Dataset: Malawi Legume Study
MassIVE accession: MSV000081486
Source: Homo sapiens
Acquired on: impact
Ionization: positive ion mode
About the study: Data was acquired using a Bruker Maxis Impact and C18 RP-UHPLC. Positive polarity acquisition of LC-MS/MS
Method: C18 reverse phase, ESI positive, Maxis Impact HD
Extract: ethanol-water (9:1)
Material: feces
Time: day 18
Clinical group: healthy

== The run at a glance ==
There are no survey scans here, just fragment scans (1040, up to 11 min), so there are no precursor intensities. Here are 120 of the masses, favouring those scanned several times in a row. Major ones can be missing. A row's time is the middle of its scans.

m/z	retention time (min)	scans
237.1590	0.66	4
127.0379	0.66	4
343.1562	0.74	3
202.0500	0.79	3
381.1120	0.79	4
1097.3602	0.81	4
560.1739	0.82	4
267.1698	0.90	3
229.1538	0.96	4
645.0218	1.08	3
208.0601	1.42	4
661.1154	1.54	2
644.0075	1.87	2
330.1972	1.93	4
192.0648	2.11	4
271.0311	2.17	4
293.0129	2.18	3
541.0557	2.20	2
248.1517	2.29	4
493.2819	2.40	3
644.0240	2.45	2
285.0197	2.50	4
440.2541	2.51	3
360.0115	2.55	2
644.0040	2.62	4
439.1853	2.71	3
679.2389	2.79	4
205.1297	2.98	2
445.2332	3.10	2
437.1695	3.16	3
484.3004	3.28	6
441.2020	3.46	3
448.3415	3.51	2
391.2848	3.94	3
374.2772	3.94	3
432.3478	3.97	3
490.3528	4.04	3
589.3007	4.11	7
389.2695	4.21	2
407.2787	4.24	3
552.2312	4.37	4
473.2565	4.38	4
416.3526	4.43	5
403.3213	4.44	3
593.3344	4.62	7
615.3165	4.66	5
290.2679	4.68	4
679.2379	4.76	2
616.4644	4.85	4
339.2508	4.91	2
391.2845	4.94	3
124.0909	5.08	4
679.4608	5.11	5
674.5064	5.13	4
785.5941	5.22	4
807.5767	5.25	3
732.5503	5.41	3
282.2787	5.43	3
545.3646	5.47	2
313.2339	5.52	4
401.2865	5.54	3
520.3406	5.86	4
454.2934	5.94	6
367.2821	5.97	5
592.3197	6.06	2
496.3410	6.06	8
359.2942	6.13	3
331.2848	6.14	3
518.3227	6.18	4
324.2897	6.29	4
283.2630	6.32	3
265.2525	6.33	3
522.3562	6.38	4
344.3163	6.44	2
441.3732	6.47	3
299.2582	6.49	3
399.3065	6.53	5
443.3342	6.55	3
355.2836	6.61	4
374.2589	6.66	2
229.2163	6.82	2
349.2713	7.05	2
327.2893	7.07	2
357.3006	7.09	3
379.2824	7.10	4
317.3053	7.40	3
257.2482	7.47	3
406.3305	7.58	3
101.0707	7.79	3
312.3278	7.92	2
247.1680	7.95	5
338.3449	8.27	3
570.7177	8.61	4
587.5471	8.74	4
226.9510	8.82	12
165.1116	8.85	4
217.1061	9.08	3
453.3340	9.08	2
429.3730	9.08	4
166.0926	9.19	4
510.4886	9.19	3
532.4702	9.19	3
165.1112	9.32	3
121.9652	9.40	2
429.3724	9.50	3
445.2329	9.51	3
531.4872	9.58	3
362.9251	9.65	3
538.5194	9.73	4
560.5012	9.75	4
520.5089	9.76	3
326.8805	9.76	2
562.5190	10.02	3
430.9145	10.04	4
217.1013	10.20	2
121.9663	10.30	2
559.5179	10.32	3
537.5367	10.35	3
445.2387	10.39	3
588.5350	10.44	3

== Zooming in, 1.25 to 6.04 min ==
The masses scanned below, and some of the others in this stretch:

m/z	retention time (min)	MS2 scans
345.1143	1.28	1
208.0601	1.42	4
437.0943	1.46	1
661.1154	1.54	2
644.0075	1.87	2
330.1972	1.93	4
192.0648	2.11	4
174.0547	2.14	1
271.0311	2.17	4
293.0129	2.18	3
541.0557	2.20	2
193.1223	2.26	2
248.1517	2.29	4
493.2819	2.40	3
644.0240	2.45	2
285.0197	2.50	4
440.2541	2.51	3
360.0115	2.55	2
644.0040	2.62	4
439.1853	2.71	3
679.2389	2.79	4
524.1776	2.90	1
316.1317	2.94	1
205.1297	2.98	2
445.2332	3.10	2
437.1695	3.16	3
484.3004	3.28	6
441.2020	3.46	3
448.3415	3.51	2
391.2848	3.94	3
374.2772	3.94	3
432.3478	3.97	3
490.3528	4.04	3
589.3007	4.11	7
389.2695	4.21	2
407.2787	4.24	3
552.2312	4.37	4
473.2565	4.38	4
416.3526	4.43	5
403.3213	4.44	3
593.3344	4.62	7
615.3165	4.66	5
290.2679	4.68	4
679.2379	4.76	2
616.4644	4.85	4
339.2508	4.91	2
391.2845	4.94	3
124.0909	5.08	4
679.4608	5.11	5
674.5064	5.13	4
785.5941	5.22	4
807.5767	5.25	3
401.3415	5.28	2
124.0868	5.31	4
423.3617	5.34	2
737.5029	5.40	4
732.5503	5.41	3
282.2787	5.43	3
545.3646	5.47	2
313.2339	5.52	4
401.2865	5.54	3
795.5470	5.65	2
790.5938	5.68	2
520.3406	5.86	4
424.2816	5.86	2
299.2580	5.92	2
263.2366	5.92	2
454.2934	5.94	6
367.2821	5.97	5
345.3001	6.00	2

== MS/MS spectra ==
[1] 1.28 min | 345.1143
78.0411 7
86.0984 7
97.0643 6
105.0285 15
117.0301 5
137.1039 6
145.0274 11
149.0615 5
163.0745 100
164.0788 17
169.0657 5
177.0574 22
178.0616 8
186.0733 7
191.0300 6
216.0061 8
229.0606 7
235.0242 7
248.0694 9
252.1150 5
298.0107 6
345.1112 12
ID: Tentative composition C14H21N2O6S+. This scan alone may not settle the call.

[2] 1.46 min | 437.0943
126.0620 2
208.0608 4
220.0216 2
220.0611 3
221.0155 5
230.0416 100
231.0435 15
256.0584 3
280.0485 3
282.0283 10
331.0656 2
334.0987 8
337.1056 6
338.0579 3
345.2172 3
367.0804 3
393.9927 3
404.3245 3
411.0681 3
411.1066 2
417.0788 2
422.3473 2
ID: Tentative composition C20H18N2NaO8+. This scan alone may not settle the call.

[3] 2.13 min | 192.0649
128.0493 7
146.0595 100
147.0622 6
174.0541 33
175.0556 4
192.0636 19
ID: Assigned product ions: 174.0541 C10H8NO2+, 146.0595 C9H8NO+. Likely (2-oxo-2,3-dihydro-1H-indol-3-yl)acetic acid, O=C(O)CC1C(O)=Nc2ccccc21 (C10H9NO3, [M+H]+).
Ranked candidates for C10H9NO3 [M+H]+:
(2-oxo-2,3-dihydro-1H-indol-3-yl)acetic acid, O=C(O)CC1C(O)=Nc2ccccc21 (0.78)
4-hydroxy-1,2-dihydroquinoline-2-carboxylic acid, O=C(O)C1C=C(O)c2ccccc2N1 (0.03)
other (0.19)

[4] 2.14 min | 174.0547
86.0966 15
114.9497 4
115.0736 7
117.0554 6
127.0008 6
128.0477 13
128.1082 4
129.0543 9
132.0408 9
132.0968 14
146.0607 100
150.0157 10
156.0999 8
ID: Appears at about the same time as scan 3, and the two masses fit one molecule, C10H9NO3, as [M+H]+ there and [M+H-H2O]+ here. The ion is then C10H8NO2+.

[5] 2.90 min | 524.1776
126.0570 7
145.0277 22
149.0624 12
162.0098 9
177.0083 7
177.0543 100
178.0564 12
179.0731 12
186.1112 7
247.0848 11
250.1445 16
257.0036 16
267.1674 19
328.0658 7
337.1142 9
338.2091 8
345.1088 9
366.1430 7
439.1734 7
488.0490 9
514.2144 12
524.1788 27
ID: Tentative composition C24H31N2O9S+. What was isolated is the M+1 isotope of that ion.

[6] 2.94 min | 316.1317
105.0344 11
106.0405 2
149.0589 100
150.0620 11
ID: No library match. Formula candidates: C14H23NO5P+ 0.51. Top candidate: [M+H]+ of C14H22NO5P. Under C14H23NO5P+: assigned product ions: 149.0589 C9H9O2+, 105.0344 C7H5O+.

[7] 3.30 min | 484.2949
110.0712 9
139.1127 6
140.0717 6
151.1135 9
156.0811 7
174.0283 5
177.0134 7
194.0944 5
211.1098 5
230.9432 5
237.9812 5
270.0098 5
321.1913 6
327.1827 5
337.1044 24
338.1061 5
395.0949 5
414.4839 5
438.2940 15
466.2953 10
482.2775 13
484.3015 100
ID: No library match. Formula: undetermined. By mass alone: 156.0811 C11H10N+, 140.0717 C7H10NO2+, 139.1127 C9H15O+.

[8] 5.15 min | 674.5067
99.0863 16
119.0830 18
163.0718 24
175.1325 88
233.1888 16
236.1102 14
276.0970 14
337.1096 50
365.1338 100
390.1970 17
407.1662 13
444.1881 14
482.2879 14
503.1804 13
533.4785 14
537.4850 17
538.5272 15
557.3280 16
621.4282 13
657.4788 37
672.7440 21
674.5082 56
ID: Tentative composition C33H72NO12+. This scan alone may not settle the call.

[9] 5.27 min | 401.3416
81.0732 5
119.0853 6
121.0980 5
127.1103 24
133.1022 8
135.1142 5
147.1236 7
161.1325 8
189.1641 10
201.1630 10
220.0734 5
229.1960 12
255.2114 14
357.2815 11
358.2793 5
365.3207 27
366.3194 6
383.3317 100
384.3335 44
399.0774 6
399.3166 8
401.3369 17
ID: Peaks explained: 383.3317 C27H43O+, 365.3207 C27H41+, 255.2114 C19H27+, 229.1960 C17H25+. Likely formula C27H44O2 ([M+H]+, ion C27H45O2+).
Ranked candidates:
alfacalcidol, C=C1C(=CC=C2CCCC3(C)C2CCC3C(C)CCCC(C)C)CC(O)CC1O as [M+H]+ (0.34)
3beta-hydroxy-5-cholesten-26-al, CC(C=O)CCCC(C)C1CCC2C3CC=C4CC(O)CCC4(C)C3CCC12C as [M+H]+ (0.11)
cholesta-5,7-dien-3beta,25-diol, CC(CCCC(C)(C)O)C1CCC2C3=CC=C4CC(O)CCC4(C)C3CCC21C as [M+H]+ (0.10)
24S,25-dihydroxycholesterol, CC(CCC(O)C(C)(C)O)C1CCC2C3CC=C4CC(O)CCC4(C)C3CCC12C as [M+H-H2O]+ (0.05)
other (0.40)

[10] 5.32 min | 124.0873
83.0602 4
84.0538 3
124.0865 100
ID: Tentative composition C6H10N3+. This scan alone may not settle the call.

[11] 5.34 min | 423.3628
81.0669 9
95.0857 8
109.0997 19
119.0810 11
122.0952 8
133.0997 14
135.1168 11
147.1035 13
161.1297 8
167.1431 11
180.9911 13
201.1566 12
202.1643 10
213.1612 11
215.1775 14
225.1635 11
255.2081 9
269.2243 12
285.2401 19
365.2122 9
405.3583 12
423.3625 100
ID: Ion formula C30H47O+; adduct and structure open. This scan alone may not settle the call.

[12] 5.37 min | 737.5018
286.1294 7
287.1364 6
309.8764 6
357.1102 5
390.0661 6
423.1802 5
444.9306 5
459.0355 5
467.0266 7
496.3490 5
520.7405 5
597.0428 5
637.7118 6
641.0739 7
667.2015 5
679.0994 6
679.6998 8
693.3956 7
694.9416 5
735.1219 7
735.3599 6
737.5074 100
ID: Ion formula C36H74NaO13+; adduct and structure open. This ion alone may not settle the call.

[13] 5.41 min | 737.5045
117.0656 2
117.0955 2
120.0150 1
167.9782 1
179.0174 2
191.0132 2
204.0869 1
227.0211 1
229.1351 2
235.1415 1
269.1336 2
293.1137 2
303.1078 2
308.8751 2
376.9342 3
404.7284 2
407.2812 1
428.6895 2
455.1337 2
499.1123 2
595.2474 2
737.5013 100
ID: Tentative composition C36H74NaO13+. This ion alone may not settle the call.

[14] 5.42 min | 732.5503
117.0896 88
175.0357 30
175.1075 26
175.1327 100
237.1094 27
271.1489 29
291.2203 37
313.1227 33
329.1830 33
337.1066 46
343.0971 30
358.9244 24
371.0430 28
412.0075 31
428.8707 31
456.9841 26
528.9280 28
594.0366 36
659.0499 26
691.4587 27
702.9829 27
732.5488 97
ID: Tentative composition C36H78NO13+. This scan alone may not settle the call.

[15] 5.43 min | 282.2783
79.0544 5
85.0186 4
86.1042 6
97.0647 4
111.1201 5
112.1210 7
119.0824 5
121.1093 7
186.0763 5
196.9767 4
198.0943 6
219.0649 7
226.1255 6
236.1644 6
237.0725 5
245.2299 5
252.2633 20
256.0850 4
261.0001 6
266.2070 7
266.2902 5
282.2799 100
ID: Ion formula C18H36NO+; adduct and structure open. This scan alone may not settle the call.

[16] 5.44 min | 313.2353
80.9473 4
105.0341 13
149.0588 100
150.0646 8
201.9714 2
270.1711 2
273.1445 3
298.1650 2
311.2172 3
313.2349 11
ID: Tentative composition C18H33O4+. This scan alone may not settle the call.

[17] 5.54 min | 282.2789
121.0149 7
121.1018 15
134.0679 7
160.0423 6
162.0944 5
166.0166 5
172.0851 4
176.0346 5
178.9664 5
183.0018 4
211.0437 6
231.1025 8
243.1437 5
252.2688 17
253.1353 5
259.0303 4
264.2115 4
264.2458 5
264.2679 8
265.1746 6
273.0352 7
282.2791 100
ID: Tentative composition C18H36NO+.

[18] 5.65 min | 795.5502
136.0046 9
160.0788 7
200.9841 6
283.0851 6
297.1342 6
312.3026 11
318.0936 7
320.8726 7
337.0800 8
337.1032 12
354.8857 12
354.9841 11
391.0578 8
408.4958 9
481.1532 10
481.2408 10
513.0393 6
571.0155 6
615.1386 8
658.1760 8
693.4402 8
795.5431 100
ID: Tentative composition C39H80NaO14+. This ion alone may not settle the call.

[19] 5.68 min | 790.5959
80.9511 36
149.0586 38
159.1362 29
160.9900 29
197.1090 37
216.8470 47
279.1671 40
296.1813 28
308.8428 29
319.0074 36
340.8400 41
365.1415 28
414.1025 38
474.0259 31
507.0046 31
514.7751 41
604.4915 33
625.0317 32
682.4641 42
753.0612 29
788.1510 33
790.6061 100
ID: Tentative composition C43H85NO9P+. This ion alone may not settle the call. Much of the strong signal is not assigned to this ion.

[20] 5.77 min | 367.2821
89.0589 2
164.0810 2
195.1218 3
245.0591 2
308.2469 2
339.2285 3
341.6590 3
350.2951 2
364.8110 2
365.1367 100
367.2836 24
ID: Ion formula C20H40NaO4+; adduct and structure open. This ion alone may not settle the call. Much of the strong signal is not assigned to this ion.

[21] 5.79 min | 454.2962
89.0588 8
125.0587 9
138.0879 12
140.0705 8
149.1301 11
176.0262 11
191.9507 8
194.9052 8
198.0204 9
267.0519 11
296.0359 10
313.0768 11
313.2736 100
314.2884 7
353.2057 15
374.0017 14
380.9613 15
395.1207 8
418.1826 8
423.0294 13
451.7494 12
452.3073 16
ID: Ion formula C21H45NO7P+; adduct and structure open. This scan alone may not settle the call.

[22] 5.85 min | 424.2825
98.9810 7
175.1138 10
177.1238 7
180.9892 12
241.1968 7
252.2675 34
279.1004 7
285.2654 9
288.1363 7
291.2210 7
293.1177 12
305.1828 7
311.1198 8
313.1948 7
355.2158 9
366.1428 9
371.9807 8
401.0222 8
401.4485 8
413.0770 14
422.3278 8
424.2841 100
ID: Tentative composition C20H43NO6P+. This scan alone may not settle the call.

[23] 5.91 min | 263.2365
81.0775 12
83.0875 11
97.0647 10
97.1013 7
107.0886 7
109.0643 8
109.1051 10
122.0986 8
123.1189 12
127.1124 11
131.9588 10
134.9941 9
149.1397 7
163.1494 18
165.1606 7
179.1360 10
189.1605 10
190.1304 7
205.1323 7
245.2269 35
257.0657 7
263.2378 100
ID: Tentative composition C18H31O+.

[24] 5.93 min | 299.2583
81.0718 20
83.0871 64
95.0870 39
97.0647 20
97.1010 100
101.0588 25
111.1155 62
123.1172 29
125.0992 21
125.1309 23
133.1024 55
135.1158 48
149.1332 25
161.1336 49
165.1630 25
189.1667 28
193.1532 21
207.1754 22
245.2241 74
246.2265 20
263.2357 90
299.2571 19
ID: Assigned ions: 263.2357 C18H31O+, 97.1010 C7H13+. Ion formula C18H35O3+; adduct and structure open.

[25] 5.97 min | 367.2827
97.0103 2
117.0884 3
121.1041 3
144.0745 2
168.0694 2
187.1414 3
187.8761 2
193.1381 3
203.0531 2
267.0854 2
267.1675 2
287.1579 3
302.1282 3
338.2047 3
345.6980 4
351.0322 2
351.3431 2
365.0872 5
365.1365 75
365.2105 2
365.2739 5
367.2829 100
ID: Ion formula C20H40NaO4+; adduct and structure open. This ion alone may not settle the call.

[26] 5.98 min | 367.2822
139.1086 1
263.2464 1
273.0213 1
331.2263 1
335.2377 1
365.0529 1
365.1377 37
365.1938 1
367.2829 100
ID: Ion formula C20H40NaO4+; adduct and structure open. This ion alone may not settle the call.

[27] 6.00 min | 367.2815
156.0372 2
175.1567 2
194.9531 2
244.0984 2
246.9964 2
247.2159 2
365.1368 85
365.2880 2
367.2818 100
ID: Ion formula C20H40NaO4+; adduct and structure open. This ion alone may not settle the call.

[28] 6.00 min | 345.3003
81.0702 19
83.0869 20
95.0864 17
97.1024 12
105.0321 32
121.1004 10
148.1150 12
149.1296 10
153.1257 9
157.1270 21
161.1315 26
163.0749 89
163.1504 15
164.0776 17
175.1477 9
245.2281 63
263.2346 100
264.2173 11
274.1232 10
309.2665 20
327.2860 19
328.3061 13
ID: Ion formula C20H41O4+; adduct and structure open. This scan alone may not settle the call.

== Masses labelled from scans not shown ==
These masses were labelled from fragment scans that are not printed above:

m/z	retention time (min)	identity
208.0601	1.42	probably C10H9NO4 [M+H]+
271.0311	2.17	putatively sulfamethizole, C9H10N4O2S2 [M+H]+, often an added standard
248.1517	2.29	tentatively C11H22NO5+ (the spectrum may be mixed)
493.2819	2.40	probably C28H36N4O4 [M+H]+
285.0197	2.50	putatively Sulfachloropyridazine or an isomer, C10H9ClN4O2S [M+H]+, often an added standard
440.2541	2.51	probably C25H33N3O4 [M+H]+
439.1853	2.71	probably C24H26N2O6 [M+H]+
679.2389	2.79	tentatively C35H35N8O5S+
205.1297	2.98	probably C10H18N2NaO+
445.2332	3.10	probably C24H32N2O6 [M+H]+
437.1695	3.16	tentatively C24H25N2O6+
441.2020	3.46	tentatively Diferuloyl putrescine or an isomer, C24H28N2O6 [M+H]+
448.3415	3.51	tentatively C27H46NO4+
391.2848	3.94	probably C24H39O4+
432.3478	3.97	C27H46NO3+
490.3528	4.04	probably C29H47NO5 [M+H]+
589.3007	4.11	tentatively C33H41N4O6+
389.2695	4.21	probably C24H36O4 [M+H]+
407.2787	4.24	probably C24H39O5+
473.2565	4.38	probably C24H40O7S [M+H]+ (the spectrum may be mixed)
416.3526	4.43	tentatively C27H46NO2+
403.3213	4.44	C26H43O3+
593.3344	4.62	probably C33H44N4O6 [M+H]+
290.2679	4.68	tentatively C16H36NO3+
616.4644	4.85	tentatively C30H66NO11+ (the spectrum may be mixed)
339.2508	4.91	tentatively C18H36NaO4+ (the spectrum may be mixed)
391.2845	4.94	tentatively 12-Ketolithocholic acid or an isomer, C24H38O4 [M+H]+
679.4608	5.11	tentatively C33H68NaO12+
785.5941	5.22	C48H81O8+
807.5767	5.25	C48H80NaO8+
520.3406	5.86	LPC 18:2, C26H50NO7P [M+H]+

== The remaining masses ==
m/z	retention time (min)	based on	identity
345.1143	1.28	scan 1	tentatively C14H21N2O6S+
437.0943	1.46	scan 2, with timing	probably [2M+Na]+ of the molecule that gives 208.0601 (C10H9NO4)
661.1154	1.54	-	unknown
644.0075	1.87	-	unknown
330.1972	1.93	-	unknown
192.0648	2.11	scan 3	likely (2-oxo-2,3-dihydro-1H-indol-3-yl)acetic acid, C10H9NO3 [M+H]+
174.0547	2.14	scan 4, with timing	probably [M+H-H2O]+ of the molecule that gives 192.0648 (likely (2-oxo-2,3-dihydro-1H-indol-3-yl)acetic acid)
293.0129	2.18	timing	probably [M+Na]+ of the molecule that gives 271.0311 (putatively sulfamethizole), often an added standard
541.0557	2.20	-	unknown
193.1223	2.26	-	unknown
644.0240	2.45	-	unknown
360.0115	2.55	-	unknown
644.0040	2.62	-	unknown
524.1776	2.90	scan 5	perhaps an isotope peak of C24H31N2O9S+
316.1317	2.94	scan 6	unknown
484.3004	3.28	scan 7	unknown
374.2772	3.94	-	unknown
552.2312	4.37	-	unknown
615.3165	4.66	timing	probably [M+Na]+ of the molecule that gives 593.3344 (C33H44N4O6)
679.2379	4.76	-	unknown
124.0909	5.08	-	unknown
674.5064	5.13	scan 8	tentatively C33H72NO12+
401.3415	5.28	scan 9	probably C27H44O2 [M+H]+
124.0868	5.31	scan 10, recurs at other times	tentatively C6H10N3+ (perhaps background, or a peak's tail)
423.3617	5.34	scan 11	probably C30H47O+
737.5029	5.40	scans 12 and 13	probably C36H74NaO13+
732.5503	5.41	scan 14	tentatively C36H78NO13+
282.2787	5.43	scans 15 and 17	probably C18H36NO+
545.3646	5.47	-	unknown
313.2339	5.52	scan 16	tentatively C18H33O4+
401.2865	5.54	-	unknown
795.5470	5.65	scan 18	tentatively C39H80NaO14+
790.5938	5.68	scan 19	tentatively C43H85NO9P+ (the spectrum may be mixed)
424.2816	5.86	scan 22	tentatively C20H43NO6P+
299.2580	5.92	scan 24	probably C18H35O3+
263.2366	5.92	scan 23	tentatively C18H31O+
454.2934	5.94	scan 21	probably C21H45NO7P+
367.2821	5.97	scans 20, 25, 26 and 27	probably C20H40NaO4+ (the spectrum may be mixed)
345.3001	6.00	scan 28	probably C20H41O4+

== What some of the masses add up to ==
- At 1.42 min, 2 masses probably come from one molecule, C10H9NO4: 208.0601 [M+H]+ and 437.0943 [2M+Na]+.
- At 2.11 min, 2 masses probably come from one molecule, likely (2-oxo-2,3-dihydro-1H-indol-3-yl)acetic acid (C10H9NO3): 192.0648 [M+H]+ and 174.0547 [M+H-H2O]+.
- At 2.17 min, 2 masses probably come from one molecule, putatively sulfamethizole (C9H10N4O2S2), often an added standard: 271.0311 [M+H]+ and 293.0129 [M+Na]+.
- At 4.62 min, 2 masses probably come from one molecule, C33H44N4O6: 593.3344 [M+H]+ and 615.3165 [M+Na]+.